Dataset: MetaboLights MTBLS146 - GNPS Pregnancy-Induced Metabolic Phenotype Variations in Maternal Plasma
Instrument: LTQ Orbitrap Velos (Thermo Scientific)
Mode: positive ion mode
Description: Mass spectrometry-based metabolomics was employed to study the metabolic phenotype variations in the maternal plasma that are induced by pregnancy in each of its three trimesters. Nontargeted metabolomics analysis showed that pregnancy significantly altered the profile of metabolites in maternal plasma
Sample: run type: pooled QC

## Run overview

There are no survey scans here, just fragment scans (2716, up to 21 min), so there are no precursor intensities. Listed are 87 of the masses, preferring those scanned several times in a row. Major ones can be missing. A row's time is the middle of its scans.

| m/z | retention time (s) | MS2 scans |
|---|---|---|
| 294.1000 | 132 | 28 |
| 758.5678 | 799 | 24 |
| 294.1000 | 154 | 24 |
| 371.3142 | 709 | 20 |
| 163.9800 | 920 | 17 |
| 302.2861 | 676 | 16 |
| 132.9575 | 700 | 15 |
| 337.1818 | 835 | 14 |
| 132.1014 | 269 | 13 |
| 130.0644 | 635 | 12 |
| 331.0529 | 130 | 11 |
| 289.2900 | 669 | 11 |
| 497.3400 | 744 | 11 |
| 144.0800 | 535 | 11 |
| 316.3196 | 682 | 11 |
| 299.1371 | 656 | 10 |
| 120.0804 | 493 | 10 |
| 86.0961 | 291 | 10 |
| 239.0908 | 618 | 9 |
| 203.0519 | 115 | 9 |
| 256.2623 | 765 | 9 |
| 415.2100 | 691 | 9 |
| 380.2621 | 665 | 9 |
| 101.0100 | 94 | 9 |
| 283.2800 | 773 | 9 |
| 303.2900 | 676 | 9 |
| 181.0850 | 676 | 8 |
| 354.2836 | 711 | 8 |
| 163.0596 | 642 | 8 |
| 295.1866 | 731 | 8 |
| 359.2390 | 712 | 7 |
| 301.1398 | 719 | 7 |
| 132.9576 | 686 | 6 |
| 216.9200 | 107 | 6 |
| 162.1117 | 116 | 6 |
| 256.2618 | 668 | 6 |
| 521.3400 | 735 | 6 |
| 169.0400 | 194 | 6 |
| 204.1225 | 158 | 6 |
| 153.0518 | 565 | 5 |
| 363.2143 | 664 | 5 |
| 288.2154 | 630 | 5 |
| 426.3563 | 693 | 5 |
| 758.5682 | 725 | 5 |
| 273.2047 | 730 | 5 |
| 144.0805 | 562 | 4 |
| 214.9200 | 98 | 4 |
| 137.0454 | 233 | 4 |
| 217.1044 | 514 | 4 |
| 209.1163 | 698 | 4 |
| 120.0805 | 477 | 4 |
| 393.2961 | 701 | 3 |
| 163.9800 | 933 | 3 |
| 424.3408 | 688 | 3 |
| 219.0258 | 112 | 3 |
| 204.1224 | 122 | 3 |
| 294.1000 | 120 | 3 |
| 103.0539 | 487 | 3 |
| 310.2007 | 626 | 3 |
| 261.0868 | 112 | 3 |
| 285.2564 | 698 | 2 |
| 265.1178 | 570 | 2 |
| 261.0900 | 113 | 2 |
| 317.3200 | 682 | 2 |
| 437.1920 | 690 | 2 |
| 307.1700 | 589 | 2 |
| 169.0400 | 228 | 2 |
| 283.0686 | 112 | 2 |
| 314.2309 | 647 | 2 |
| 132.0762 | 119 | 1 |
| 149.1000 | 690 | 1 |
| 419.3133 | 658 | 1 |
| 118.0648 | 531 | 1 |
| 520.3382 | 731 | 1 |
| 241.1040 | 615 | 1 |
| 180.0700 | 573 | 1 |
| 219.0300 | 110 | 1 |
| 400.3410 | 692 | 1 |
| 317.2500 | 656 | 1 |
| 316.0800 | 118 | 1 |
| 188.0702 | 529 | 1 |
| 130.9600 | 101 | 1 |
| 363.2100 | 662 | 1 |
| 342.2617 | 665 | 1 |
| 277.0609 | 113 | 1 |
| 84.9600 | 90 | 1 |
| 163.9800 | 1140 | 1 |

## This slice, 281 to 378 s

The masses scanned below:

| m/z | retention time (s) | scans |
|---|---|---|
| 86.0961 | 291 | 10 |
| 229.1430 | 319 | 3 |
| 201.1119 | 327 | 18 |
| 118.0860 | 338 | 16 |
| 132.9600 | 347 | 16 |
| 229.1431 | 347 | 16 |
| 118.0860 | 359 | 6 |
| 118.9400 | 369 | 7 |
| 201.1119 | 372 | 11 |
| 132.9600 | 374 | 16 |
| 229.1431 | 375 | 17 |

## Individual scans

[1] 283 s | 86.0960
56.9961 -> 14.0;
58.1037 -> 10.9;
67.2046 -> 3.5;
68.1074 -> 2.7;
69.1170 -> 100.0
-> The ion is C5H12N+. A better scan would help confirm this. Some main peaks are unassigned, so the spectrum may be mixed.

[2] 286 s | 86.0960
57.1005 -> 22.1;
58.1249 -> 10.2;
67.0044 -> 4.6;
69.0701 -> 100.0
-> The ion is C5H12N+. Estimated probability 1.00.
Peak formulas, by exact mass: 69.0701 = C5H9+

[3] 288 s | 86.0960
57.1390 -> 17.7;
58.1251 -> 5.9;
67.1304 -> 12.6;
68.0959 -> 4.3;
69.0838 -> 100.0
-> The ion is C5H12N+. A better scan would help confirm this. Some main peaks are unassigned, so the spectrum may be mixed.

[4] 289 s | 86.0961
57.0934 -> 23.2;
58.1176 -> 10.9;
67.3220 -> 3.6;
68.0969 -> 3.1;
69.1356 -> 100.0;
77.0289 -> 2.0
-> Ion formula probably C5H12N+. A better scan would help confirm this. Some main peaks are unassigned, so the spectrum may be mixed.

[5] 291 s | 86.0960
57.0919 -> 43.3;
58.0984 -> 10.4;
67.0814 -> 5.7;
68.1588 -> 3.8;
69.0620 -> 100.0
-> Ion formula probably C5H12N+. A better scan would help confirm this. Some main peaks are unassigned, so the spectrum may be mixed.

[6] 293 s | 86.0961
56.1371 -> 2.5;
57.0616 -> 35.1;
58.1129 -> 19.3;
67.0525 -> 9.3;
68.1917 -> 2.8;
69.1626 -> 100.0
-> Ion formula probably C5H12N+. A better scan would help confirm this. Some main peaks are unassigned, so the spectrum may be mixed.

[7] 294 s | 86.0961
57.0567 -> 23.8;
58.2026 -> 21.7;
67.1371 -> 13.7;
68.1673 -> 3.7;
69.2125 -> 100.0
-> Ion formula probably C5H12N+. A better scan would help confirm this. Some main peaks are unassigned, so the spectrum may be mixed.

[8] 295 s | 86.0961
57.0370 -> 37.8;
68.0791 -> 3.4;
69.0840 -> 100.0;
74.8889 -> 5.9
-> The ion is C5H12N+. A better scan would help confirm this. Some main peaks are unassigned, so the spectrum may be mixed.

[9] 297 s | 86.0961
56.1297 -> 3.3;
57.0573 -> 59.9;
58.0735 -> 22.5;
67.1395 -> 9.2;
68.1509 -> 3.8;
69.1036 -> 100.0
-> Ion formula probably C5H12N+. Some main peaks are unassigned, so the spectrum may be mixed.

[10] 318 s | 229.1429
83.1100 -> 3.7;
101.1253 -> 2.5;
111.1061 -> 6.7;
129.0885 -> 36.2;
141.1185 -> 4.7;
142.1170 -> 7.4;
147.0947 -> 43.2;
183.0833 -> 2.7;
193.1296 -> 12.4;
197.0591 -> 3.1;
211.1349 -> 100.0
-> Ion formula probably C12H21O4+. Estimated probability 0.57.
Peak formulas, by exact mass: 211.1349 = C12H19O3+

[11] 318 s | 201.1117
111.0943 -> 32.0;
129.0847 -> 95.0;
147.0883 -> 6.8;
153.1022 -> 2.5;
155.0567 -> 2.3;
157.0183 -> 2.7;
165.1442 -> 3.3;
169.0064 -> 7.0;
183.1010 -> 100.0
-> Ion formula probably C10H17O4+. A better scan would help confirm this. Some main peaks are unassigned, so the spectrum may be mixed.

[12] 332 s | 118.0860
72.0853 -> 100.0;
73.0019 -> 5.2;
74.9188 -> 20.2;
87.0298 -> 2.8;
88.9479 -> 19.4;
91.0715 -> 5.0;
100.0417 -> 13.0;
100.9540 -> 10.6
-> Ion formula probably C5H12NO2+. Some main peaks are unassigned, so the spectrum may be mixed.

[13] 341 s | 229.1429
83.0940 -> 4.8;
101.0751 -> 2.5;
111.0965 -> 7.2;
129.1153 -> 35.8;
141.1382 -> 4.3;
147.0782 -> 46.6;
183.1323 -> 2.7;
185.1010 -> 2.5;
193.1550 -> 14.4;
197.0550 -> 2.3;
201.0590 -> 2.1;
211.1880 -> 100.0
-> Ion formula probably C12H21O4+. A better scan would help confirm this. Some main peaks are unassigned, so the spectrum may be mixed.

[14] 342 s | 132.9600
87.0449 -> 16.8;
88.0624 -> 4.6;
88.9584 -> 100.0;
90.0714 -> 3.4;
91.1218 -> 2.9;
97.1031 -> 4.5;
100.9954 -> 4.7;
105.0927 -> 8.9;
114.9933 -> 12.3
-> Likely inorganic or metal-containing ion. A better scan would help confirm this. Estimated probability 0.78.

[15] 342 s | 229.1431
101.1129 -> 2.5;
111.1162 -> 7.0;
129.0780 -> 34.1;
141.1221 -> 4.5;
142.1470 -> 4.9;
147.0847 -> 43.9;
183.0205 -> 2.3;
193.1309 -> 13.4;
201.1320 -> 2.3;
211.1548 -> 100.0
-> Ion formula probably C12H21O4+. A better scan would help confirm this. Some main peaks are unassigned, so the spectrum may be mixed.

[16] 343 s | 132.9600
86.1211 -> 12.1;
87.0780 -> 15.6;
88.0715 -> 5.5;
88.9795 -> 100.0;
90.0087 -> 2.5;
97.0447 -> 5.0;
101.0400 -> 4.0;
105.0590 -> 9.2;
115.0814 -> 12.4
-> Likely inorganic or metal-containing ion. A better scan would help confirm this. Estimated probability 0.78.

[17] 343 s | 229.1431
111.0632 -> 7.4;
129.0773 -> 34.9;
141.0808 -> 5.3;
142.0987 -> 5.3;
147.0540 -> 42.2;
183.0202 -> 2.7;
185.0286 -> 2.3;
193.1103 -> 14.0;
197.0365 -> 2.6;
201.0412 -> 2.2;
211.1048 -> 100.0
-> Ion formula probably C12H21O4+. A better scan would help confirm this. Some main peaks are unassigned, so the spectrum may be mixed.

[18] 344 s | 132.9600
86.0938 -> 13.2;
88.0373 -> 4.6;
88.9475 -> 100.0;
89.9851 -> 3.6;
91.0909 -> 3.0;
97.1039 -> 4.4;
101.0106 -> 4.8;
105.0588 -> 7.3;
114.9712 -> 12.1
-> Likely inorganic or metal-containing ion. A better scan would help confirm this. Estimated probability 0.78.

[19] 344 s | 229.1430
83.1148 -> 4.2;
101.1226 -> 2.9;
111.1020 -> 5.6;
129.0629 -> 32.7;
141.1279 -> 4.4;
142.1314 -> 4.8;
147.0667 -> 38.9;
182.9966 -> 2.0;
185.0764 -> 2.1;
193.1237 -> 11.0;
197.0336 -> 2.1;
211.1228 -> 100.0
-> Ion formula probably C12H21O4+. A better scan would help confirm this. Some main peaks are unassigned, so the spectrum may be mixed.

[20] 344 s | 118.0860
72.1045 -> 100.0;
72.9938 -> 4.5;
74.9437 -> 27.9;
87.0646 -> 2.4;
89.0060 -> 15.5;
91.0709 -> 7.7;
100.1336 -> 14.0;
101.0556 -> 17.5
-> Ion formula probably C5H12NO2+. Some main peaks are unassigned, so the spectrum may be mixed.

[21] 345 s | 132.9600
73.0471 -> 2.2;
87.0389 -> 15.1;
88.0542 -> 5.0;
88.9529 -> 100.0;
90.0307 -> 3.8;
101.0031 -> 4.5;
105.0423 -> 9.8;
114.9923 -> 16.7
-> Likely inorganic or metal-containing ion. A better scan would help confirm this. Estimated probability 0.78.

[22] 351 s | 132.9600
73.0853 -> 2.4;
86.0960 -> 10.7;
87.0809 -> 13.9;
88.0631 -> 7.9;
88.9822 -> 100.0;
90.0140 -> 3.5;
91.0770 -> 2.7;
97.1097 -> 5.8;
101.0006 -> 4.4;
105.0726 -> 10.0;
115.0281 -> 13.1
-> Likely inorganic or metal-containing ion. A better scan would help confirm this. Estimated probability 0.78.

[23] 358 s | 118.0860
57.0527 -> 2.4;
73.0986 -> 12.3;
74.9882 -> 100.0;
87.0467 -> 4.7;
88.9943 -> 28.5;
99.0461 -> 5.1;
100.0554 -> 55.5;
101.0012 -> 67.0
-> Ion formula probably C5H12NO2+. A better scan would help confirm this. Some main peaks are unassigned, so the spectrum may be mixed.

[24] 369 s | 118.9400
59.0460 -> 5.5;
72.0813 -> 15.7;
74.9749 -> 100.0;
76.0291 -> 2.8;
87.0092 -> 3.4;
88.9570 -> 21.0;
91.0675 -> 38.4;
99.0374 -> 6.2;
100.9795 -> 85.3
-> Likely inorganic or metal-containing ion. A better scan would help confirm this. Estimated probability 0.78.

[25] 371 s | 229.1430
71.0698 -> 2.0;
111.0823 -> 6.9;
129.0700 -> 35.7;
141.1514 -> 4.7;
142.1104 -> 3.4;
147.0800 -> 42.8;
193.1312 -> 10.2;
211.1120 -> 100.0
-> Ion formula probably C12H21O4+. A better scan would help confirm this. Some main peaks are unassigned, so the spectrum may be mixed.

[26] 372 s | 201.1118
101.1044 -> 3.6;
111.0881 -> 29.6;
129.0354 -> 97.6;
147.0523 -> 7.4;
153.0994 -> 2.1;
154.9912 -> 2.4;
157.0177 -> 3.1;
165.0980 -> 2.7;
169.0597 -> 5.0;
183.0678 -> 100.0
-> Ion formula probably C10H17O4+. A better scan would help confirm this. Some main peaks are unassigned, so the spectrum may be mixed.

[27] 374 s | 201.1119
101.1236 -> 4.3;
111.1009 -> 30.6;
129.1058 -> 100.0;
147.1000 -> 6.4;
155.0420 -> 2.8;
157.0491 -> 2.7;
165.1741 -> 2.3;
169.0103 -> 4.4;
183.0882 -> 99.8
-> Ion formula probably C10H17O4+. A better scan would help confirm this. Some main peaks are unassigned, so the spectrum may be mixed.

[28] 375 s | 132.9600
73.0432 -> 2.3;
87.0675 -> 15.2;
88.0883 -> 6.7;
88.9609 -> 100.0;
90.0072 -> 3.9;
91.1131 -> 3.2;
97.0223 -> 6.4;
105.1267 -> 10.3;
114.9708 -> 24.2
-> Likely inorganic or metal-containing ion. A better scan would help confirm this. Estimated probability 0.78.

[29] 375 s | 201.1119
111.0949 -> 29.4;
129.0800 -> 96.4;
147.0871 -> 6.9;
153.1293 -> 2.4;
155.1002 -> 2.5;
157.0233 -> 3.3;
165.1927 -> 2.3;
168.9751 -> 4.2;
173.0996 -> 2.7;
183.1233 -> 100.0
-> Ion formula probably C10H17O4+. A better scan would help confirm this. Some main peaks are unassigned, so the spectrum may be mixed.

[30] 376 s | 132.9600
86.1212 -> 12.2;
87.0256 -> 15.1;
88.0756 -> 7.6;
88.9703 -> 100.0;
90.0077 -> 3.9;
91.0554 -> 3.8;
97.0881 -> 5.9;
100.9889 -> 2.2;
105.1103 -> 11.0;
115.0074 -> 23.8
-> Likely inorganic or metal-containing ion. A better scan would help confirm this. Estimated probability 0.78.

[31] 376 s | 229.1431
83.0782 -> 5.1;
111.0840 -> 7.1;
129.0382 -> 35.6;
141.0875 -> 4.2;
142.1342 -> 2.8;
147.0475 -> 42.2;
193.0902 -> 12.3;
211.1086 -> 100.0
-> Ion formula probably C12H21O4+. A better scan would help confirm this. Some main peaks are unassigned, so the spectrum may be mixed.

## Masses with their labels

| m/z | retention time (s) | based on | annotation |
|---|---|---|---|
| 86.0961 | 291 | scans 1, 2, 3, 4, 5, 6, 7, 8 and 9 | probably C5H12N+ (the spectrum may be mixed) |
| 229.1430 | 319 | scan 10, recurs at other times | tentatively C12H21O4+ (perhaps background, or a peak's tail) |
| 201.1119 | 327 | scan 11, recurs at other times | tentatively C10H17O4+ (the spectrum may be mixed) (perhaps background, or a peak's tail) |
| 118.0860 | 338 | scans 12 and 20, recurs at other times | tentatively C5H12NO2+ (the spectrum may be mixed) (perhaps background, or a peak's tail) |
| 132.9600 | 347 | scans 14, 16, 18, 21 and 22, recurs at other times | probably an inorganic or metal-containing ion (perhaps background, or a peak's tail) |
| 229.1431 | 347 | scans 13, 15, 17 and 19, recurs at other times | tentatively C12H21O4+ (the spectrum may be mixed) (perhaps background, or a peak's tail) |
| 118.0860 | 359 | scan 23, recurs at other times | tentatively C5H12NO2+ (the spectrum may be mixed) (perhaps background, or a peak's tail) |
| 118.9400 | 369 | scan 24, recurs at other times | probably an inorganic or metal-containing ion (perhaps background, or a peak's tail) |
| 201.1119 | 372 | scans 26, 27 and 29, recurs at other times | tentatively C10H17O4+ (the spectrum may be mixed) (perhaps background, or a peak's tail) |
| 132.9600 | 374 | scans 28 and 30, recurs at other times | probably an inorganic or metal-containing ion (perhaps background, or a peak's tail) |
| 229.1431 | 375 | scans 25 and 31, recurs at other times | tentatively C12H21O4+ (the spectrum may be mixed) (perhaps background, or a peak's tail) |